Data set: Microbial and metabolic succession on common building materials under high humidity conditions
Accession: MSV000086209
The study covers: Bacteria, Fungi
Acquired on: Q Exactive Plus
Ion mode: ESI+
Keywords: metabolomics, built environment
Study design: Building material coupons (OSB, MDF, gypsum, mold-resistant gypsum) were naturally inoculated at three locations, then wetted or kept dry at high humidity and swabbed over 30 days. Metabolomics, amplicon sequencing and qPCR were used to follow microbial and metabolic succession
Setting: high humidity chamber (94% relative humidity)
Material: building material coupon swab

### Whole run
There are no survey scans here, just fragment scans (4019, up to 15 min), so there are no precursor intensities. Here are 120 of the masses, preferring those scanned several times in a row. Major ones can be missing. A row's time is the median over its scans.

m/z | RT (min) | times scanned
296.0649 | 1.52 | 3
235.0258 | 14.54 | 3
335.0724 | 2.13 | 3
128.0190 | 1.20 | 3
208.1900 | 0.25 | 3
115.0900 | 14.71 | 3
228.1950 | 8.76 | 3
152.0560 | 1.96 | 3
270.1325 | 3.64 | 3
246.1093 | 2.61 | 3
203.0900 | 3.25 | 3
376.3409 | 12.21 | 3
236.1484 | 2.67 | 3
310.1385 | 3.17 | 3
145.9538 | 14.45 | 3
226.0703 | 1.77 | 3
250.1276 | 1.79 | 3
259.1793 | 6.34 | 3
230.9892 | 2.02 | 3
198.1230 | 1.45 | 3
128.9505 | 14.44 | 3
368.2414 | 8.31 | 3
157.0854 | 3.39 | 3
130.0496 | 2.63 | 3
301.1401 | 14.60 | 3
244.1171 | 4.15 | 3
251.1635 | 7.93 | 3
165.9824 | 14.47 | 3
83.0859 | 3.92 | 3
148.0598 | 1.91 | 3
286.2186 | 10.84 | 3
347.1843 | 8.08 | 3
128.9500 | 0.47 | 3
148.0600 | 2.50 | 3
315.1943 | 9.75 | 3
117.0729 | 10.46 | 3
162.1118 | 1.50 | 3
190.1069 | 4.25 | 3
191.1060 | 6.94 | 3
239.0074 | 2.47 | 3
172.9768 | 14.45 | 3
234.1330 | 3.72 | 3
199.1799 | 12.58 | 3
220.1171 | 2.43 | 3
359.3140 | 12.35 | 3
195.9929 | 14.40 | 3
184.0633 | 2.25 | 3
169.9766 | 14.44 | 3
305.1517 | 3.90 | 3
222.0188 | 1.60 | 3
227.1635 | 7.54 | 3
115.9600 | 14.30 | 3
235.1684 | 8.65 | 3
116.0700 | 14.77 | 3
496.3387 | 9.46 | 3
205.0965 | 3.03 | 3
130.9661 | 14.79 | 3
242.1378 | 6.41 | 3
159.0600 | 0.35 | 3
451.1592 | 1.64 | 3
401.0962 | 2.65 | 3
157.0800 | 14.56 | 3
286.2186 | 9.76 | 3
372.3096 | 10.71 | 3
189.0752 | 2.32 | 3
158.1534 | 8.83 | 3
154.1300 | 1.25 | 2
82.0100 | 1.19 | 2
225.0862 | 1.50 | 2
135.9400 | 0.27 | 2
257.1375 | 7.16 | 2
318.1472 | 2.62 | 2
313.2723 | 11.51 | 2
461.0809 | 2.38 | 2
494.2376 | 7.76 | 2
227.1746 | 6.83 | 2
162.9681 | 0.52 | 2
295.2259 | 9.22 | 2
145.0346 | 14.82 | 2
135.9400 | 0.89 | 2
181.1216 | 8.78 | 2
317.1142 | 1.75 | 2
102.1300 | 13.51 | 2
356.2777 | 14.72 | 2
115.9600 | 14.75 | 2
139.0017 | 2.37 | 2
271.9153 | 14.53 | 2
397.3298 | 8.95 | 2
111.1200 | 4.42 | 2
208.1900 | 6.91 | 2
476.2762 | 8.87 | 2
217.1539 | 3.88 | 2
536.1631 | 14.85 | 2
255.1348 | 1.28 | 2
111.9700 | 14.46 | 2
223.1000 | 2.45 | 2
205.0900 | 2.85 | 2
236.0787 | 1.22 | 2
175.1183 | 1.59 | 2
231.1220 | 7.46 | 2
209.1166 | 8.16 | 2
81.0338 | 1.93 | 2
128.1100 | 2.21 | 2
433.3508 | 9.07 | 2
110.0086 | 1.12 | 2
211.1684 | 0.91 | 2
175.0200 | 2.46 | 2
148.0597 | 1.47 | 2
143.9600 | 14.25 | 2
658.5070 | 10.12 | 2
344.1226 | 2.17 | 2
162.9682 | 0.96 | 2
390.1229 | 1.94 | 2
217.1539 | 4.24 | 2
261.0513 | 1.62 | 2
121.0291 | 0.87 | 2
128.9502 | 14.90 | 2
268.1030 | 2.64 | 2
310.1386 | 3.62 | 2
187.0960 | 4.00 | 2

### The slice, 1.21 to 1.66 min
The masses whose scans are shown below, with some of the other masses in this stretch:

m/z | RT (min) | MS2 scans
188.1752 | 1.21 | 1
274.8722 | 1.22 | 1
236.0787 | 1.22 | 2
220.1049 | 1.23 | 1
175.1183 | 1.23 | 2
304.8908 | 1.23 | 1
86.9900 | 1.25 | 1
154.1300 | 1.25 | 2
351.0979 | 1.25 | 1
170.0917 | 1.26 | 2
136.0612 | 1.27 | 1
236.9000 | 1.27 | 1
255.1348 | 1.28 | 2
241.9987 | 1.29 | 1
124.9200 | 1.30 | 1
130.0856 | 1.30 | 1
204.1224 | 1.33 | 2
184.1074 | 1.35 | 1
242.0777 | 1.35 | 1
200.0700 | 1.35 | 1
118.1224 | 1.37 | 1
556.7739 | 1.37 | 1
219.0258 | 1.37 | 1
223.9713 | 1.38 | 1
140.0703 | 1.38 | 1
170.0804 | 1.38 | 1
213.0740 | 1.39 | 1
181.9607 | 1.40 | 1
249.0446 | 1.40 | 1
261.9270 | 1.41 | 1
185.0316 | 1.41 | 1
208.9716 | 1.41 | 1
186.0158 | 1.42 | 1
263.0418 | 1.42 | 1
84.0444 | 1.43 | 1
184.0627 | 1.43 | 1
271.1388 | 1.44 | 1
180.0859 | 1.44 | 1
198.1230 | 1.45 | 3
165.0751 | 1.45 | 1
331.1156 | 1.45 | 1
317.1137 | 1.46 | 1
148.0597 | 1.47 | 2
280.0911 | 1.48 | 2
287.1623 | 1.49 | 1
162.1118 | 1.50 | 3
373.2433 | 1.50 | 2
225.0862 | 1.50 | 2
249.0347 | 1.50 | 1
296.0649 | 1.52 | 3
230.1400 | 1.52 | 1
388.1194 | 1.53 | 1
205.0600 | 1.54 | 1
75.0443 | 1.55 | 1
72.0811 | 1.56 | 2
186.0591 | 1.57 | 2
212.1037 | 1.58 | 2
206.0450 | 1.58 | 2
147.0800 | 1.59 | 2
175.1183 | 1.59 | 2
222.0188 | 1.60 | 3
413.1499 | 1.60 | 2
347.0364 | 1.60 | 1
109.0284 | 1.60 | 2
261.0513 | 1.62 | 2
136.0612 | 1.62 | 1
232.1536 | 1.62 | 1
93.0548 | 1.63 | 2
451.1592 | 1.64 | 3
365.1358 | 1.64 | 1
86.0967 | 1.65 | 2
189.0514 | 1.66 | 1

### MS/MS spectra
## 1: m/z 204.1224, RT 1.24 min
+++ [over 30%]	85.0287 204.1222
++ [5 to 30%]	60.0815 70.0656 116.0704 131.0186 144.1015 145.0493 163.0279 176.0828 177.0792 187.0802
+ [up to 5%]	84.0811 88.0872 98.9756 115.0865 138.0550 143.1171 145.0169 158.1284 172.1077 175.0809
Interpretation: Ion formula C9H18NO4+; adduct and structure open. (p = 1.00).
Fragment ions: 204.1222 = C9H18NO4+ (precursor); 145.0493 = C6H9O4+ (C3H9N lost); 144.1015 = C7H14NO2+ (C2H4O2 lost); 116.0704 = C5H10NO2+ (C4H8O2 lost); 85.0287 = C4H5O2+; 84.0811 = C5H10N+; 70.0656 = C4H8N+; 60.0815 = C3H10N+

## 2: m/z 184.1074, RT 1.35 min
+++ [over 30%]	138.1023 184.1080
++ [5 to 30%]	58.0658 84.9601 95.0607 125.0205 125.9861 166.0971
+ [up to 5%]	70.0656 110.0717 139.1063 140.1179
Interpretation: C8H14N3O2+; most likely C8H13N3O2 as [M+H]+. No structure assigned. (p = 0.98). Likely class: Carboxylic acids and derivatives.
Fragment ions: 184.1080 = C8H14N3O2+ (precursor); 166.0971 = C8H12N3O+ (H2O lost); 138.1023 = C7H12N3+ (CH2O2 lost); 95.0607 = C5H7N2+ (C3H7NO2 lost); 58.0658 = C3H8N+

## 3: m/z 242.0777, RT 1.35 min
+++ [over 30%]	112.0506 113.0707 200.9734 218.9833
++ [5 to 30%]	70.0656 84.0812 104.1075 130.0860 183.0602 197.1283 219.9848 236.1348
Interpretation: Ion formula probably C9H17KNO4+. This ion alone may not settle the call.

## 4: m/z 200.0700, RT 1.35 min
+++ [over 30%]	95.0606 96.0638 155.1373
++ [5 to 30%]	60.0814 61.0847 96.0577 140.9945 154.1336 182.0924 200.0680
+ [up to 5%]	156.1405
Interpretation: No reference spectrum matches. No confident formula. Small ions: 95.0606 C5H7N2+, 60.0814 C3H10N+.

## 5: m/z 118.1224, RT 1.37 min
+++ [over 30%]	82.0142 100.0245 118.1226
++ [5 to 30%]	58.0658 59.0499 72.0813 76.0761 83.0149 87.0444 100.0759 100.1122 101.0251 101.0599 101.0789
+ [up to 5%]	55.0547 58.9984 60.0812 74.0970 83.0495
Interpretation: Ion formula C6H16NO+; adduct and structure open.

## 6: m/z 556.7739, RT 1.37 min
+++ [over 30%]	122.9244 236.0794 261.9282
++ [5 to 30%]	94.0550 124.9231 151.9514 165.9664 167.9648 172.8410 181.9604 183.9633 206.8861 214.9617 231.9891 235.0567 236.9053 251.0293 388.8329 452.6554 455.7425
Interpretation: Reads as inorganic or metal-containing ion. (p = 0.65)

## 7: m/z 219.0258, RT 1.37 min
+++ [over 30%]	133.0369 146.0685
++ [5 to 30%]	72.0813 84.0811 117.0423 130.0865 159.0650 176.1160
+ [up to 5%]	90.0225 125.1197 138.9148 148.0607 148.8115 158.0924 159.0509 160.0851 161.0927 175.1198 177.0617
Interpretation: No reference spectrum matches. No confident formula.

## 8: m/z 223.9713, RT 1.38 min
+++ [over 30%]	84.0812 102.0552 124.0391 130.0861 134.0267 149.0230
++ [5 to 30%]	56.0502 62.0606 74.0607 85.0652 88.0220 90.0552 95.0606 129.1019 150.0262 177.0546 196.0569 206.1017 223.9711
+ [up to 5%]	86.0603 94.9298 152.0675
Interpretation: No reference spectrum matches. No confident formula.

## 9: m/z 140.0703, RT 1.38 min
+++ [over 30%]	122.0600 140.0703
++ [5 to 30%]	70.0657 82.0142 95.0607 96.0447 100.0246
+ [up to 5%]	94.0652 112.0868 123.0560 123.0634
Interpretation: Ion formula C7H10NO2+; adduct and structure open. (p = 1.00).
Possible structures for C7H9NO2 [M+H]+ (probability): 15% 1-(2-hydroxyethyl)pyridin-4-one, O=c1ccn(CCO)cc1; 85% none of these
Fragment ions: 140.0703 = C7H10NO2+ (precursor); 122.0600 = C7H8NO+ (H2O lost); 96.0447 = C5H6NO+ (C2H4O lost); 70.0657 = C4H8N+ (C3H2O2 lost)

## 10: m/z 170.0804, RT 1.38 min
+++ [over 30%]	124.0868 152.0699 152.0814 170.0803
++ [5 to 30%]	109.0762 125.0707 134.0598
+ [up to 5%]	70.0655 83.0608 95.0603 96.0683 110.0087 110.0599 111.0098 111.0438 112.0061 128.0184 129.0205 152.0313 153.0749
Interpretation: C8H12NO3+; most likely C8H11NO3 as [M+H]+. No structure assigned. (p = 0.90).
Possible structures for C8H11NO3 [M+H]+ (probability): 15% pyridoxine, Cc1ncc(CO)c(CO)c1O; 85% none of these
Fragment ions: 170.0803 = C8H12NO3+ (precursor); 152.0699 = C8H10NO2+ (H2O lost); 134.0598 = C8H8NO+ (2 H2O lost)

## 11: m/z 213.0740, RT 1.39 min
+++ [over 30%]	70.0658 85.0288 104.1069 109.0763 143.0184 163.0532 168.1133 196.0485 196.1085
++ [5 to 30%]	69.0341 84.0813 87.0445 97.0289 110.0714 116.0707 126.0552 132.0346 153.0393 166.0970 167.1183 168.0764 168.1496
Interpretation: Tentatively Arginine, NC(N)=NCCCC(N)C(=O)O or a related isomer (C6H14N4O2, [M+K]+). This ion alone may not settle the call. (p = 0.58).
Fragment ions: 196.0485 = C6H11KN3O2+ (NH3 lost); 116.0707 = C5H10NO2+ (CH4KN3 lost); 110.0714 = C5H8N3+; 109.0763 = C6H9N2+; 104.1069 = C5H14NO+; 87.0445 = C4H7O2+; 85.0288 = C4H5O2+; 84.0813 = C5H10N+; 70.0658 = C4H8N+; 69.0341 = C4H5O+

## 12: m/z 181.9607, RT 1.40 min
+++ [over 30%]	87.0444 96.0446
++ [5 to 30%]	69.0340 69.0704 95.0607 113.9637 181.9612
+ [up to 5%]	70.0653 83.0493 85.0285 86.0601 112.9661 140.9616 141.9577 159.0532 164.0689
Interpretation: Reads as inorganic or metal-containing ion. This scan alone may not settle the call. (p = 0.78)

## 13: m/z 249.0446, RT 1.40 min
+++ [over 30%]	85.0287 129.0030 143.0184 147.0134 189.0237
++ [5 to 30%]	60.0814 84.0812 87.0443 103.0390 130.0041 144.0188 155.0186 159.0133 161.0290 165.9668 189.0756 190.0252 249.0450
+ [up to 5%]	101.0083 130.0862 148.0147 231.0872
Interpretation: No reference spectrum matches. No confident formula. Neutral losses: C2H4O2 to 189.0237. Small ions: 103.0390 C4H7O3+, 87.0443 C4H7O2+, 85.0287 C4H5O2+. Often a marker: 85.0287 (the acylcarnitine marker); isomers are possible.

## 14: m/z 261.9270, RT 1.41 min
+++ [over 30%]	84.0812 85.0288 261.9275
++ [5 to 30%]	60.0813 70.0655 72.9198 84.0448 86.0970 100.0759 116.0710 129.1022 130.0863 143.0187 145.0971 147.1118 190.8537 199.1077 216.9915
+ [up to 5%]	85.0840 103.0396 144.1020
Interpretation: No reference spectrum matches. No confident formula. Small ions: 60.0813 C3H10N+.

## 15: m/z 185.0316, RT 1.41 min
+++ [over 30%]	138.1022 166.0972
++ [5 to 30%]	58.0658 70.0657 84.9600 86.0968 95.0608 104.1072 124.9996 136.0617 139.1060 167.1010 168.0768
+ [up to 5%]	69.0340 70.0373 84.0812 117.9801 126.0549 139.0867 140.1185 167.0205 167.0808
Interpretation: Ion formula probably C5H10KN2O3+. This ion alone may not settle the call. Much of the strong signal is not assigned to this ion.

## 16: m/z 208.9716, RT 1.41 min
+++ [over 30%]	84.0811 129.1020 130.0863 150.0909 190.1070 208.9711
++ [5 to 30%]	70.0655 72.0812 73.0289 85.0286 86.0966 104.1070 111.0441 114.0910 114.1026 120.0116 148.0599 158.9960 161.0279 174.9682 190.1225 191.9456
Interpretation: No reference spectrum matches. No confident formula. Neutral losses: NH3 to 191.9456.

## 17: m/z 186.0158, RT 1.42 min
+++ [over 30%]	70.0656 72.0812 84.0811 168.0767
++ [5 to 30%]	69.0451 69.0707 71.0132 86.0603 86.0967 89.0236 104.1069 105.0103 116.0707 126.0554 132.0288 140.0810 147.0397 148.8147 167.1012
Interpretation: Ion formula C5H9KNO4+; adduct and structure open. This ion alone may not settle the call. Much of the strong signal is not assigned to this ion.

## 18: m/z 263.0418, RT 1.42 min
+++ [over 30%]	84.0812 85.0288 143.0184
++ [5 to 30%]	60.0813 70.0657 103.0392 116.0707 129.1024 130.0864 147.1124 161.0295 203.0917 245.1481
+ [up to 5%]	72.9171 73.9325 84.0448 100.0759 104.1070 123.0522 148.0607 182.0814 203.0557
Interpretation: Ion formula C10H12KN2O4+; adduct and structure open. (p = 0.95). Likely class: Carboxylic acids and derivatives. This ion alone may not settle the call.
Fragment ions: 148.0607 = C5H10NO4+; 116.0707 = C5H10NO2+; 103.0392 = C4H7O3+; 85.0288 = C4H5O2+; 84.0812 = C5H10N+; 70.0657 = C4H8N+

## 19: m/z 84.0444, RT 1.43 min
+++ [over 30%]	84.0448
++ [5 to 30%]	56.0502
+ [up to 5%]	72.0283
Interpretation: C4H6NO+; most likely C4H5NO as [M+H]+. No structure assigned. This scan alone may not settle the call. (p = 0.75).
Fragment ions: 84.0448 = C4H6NO+ (precursor); 56.0502 = C3H6N+ (CO lost)

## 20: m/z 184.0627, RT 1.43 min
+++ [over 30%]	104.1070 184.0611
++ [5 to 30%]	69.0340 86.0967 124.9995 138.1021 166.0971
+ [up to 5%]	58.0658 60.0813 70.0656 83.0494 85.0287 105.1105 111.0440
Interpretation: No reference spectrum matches. Ranked ion formulas (unconfirmed): C5H14NO4S+, score 0.78. If C5H14NO4S+: peaks explained: 104.1070 C5H14NO+, 86.0967 C5H12N+, 69.0340 C4H5O+. Neutral losses: SO3 to 104.1070.

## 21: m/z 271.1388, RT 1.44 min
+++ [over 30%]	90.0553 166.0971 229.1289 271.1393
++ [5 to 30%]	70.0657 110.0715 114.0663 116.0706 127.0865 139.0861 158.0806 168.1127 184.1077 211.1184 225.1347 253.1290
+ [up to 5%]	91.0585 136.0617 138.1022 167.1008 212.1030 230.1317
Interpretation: C11H19N4O4+; most likely C11H18N4O4 as [M+H]+. No structure assigned. (p = 0.92). Likely class: Carboxylic acids and derivatives.
Possible structures for C11H18N4O4 [M+H]+ (probability): 17% CC(=O)NC(CCCN=C1NC(=O)C(C)N1)C(=O)O (in silico); 83% none of these
Fragment ions: 271.1393 = C11H19N4O4+ (precursor); 253.1290 = C11H17N4O3+ (H2O lost); 229.1289 = C9H17N4O3+ (C2H2O lost); 225.1347 = C10H17N4O2+ (CH2O2 lost); 212.1030 = C9H14N3O3+ (C2H5NO lost); 211.1184 = C9H15N4O2+ (C2H4O2 lost); 184.1077 = C8H14N3O2+ (C3H5NO2 lost); 168.1127 = C8H14N3O+; 166.0971 = C8H12N3O+; 158.0806 = C7H12NO3+; 139.0861 = C7H11N2O+; 127.0865 = C6H11N2O+; 116.0706 = C5H10NO2+; 114.0663 = C4H8N3O+; 110.0715 = C5H8N3+; 90.0553 = C3H8NO2+; 70.0657 = C4H8N+

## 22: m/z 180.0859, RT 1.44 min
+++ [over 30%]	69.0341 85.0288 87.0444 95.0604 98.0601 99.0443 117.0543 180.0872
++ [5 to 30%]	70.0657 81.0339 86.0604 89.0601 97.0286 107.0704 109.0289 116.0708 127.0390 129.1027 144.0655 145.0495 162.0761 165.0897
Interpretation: Ion formula C6H14NO5+; adduct and structure open. (p = 1.00).
Possible structures (probability): 17% 1,6-anhydro-b-glucose, OC1C2COC(O2)C(O)C1O as [M+NH4]+; 5% 2-amino-6-(hydroxymethyl)oxane-3,4,5-triol, NC1OC(CO)C(O)C(O)C1O as [M+H]+; 78% none of these
Fragment ions: 180.0872 = C6H14NO5+ (precursor); 162.0761 = C6H12NO4+ (H2O lost); 145.0495 = C6H9O4+ (H2O + NH3 lost); 144.0655 = C6H10NO3+ (2 H2O lost); 127.0390 = C6H7O3+ (2 H2O + NH3 lost); 117.0543 = C5H9O3+ (CH5NO2 lost); 116.0708 = C5H10NO2+ (CH2O2 + H2O lost); 109.0289 = C6H5O2+; 107.0704 = C4H11O3+ (C2H3NO2 lost); 99.0443 = C5H7O2+; 98.0601 = C5H8NO+; 97.0286 = C5H5O2+; 89.0601 = C4H9O2+ (C2H5NO3 lost); 87.0444 = C4H7O2+ (C2H7NO3 lost); 86.0604 = C4H8NO+ (C2H6O4 lost); 85.0288 = C4H5O2+; 81.0339 = C5H5O+; 70.0657 = C4H8N+; 69.0341 = C4H5O+

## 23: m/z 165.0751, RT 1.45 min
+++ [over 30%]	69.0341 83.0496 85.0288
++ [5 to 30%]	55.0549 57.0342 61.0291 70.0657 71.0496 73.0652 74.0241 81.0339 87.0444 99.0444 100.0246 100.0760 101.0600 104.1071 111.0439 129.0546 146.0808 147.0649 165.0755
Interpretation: Ion formula C6H13O5+; adduct and structure open. (p = 1.00). Likely class: Organooxygen compounds.
Fragment ions: 165.0755 = C6H13O5+ (precursor); 147.0649 = C6H11O4+ (H2O lost); 129.0546 = C6H9O3+ (2 H2O lost); 111.0439 = C6H7O2+ (3 H2O lost); 101.0600 = C5H9O2+ (CH2O2 + H2O lost); 99.0444 = C5H7O2+; 87.0444 = C4H7O2+ (C2H6O3 lost); 85.0288 = C4H5O2+; 83.0496 = C5H7O+; 81.0339 = C5H5O+; 73.0652 = C4H9O+ (C2H4O4 lost); 71.0496 = C4H7O+ (C2H6O4 lost); 69.0341 = C4H5O+; 61.0291 = C2H5O2+; 57.0342 = C3H5O+; 55.0549 = C4H7+

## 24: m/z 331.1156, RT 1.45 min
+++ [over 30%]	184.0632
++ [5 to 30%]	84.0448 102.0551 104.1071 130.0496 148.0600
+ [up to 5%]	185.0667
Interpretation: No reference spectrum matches. No confident formula. Small ions: 130.0496 C5H8NO3+, 104.1071 C5H14NO+, 102.0551 C4H8NO2+, 84.0448 C4H6NO+.

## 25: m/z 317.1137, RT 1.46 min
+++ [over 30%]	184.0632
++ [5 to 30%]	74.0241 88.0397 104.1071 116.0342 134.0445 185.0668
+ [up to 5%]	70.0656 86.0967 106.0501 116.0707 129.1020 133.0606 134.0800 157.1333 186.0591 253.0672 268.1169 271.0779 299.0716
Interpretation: Ion formula probably C16H22KO4+. This ion alone may not settle the call.

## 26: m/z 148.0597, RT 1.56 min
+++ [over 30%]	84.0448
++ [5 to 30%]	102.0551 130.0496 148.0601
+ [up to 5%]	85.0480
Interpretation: Putatively glutamic acid (C5H9NO4, [M+H]+): O=C(O)CCC(N)C(=O)O. (Organic acids and derivatives / Carboxylic acids and derivatives).
Fragment ions: 148.0601 = C5H10NO4+ (precursor); 130.0496 = C5H8NO3+ (H2O lost); 102.0551 = C4H8NO2+ (CH2O2 lost); 84.0448 = C4H6NO+ (CH2O2 + H2O lost)

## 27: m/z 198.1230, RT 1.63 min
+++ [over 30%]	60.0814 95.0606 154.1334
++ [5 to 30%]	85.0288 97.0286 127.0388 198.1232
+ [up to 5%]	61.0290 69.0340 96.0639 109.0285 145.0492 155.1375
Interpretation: [M+H]+ of C9H15N3O2, probably Hercynine, C[N+](C)(C)C(Cc1cnc[nH]1)C(=O)[O-]. (p = 0.74).
Possible structures for C9H15N3O2 [M+H]+ (probability): 74% Hercynine, C[N+](C)(C)C(Cc1cnc[nH]1)C(=O)[O-]; 26% none of these
Fragment ions: 198.1232 = C9H16N3O2+ (precursor); 154.1334 = C8H16N3+ (CO2 lost); 97.0286 = C5H5O2+; 95.0606 = C5H7N2+; 85.0288 = C4H5O2+; 69.0340 = C4H5O+; 60.0814 = C3H10N+ protonated trimethylamine

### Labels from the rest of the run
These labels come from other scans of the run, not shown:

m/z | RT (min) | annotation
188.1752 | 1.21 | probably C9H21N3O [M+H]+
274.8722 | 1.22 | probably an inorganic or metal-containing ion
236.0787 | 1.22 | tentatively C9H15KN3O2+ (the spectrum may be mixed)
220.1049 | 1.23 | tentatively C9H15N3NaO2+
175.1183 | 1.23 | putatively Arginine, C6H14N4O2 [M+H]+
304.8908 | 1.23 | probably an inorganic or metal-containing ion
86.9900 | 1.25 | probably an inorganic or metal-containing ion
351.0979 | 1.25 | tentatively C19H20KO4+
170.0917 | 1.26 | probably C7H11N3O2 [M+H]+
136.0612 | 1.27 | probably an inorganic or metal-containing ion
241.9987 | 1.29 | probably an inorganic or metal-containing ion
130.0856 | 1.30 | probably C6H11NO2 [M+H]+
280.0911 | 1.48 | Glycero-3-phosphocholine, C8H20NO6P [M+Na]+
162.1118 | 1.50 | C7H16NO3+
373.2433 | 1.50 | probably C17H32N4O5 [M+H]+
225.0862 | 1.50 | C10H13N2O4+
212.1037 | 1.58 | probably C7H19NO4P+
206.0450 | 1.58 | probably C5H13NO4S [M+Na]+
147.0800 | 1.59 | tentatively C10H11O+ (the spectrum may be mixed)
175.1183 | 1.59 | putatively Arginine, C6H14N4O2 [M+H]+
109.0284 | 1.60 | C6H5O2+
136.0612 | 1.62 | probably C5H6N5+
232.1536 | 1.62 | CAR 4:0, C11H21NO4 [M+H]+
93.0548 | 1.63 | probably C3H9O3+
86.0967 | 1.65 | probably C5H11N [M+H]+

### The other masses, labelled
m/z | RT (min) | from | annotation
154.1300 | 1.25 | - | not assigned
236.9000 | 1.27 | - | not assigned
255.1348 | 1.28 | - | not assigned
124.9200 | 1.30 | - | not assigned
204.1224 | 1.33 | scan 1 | C9H18NO4+
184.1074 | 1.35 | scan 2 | probably C8H13N3O2 [M+H]+
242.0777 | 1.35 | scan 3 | tentatively C9H17KNO4+
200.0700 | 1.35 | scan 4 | not assigned
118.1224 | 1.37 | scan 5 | probably C6H16NO+
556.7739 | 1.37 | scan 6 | probably an inorganic or metal-containing ion
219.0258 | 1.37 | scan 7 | not assigned
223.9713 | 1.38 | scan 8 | not assigned
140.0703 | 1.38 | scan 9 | C7H10NO2+
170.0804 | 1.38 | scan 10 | probably C8H11NO3 [M+H]+
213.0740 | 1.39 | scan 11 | tentatively Arginine or an isomer, C6H14N4O2 [M+K]+
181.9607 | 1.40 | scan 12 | probably an inorganic or metal-containing ion
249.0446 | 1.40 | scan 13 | not assigned
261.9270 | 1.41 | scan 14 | not assigned
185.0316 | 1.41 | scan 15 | tentatively C5H10KN2O3+ (the spectrum may be mixed)
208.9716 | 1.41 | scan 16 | not assigned
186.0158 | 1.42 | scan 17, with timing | probably [M+K]+ of the molecule that gives 148.0597 (putatively glutamic acid)
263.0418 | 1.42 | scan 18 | probably C10H12KN2O4+
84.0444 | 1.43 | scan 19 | probably C4H5NO [M+H]+
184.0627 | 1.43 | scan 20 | not assigned
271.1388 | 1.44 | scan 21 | probably C11H18N4O4 [M+H]+
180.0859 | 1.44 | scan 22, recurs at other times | C6H14NO5+ (perhaps background, or a peak's tail)
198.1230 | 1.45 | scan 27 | likely Hercynine, C9H15N3O2 [M+H]+
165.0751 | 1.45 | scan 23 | C6H13O5+
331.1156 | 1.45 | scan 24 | not assigned
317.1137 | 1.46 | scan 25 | tentatively C16H22KO4+
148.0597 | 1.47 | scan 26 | putatively glutamic acid, C5H9NO4 [M+H]+
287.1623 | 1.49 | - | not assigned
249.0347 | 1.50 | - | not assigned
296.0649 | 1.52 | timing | probably [M+K]+ of the molecule that gives 280.0911 (Glycero-3-phosphocholine)
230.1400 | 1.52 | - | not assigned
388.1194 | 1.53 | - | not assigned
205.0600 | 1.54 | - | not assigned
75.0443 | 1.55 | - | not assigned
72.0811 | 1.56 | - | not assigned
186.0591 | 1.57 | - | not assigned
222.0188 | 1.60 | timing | probably [M+K]+ of the molecule that gives 206.0450 (C5H13NO4S)
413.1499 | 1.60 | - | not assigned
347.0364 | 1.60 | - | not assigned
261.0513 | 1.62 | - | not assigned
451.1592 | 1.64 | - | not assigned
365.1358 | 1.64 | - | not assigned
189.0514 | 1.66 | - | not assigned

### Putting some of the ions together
- At 1.47 min, 2 masses probably come from one molecule, putatively glutamic acid (C5H9NO4): 148.0597 [M+H]+ and 186.0158 [M+K]+.
- At 1.48 min, 2 masses probably come from one molecule, Glycero-3-phosphocholine (C8H20NO6P): 280.0911 [M+Na]+ and 296.0649 [M+K]+.
- At 1.58 min, 2 masses probably come from one molecule, C5H13NO4S: 206.0450 [M+Na]+ and 222.0188 [M+K]+.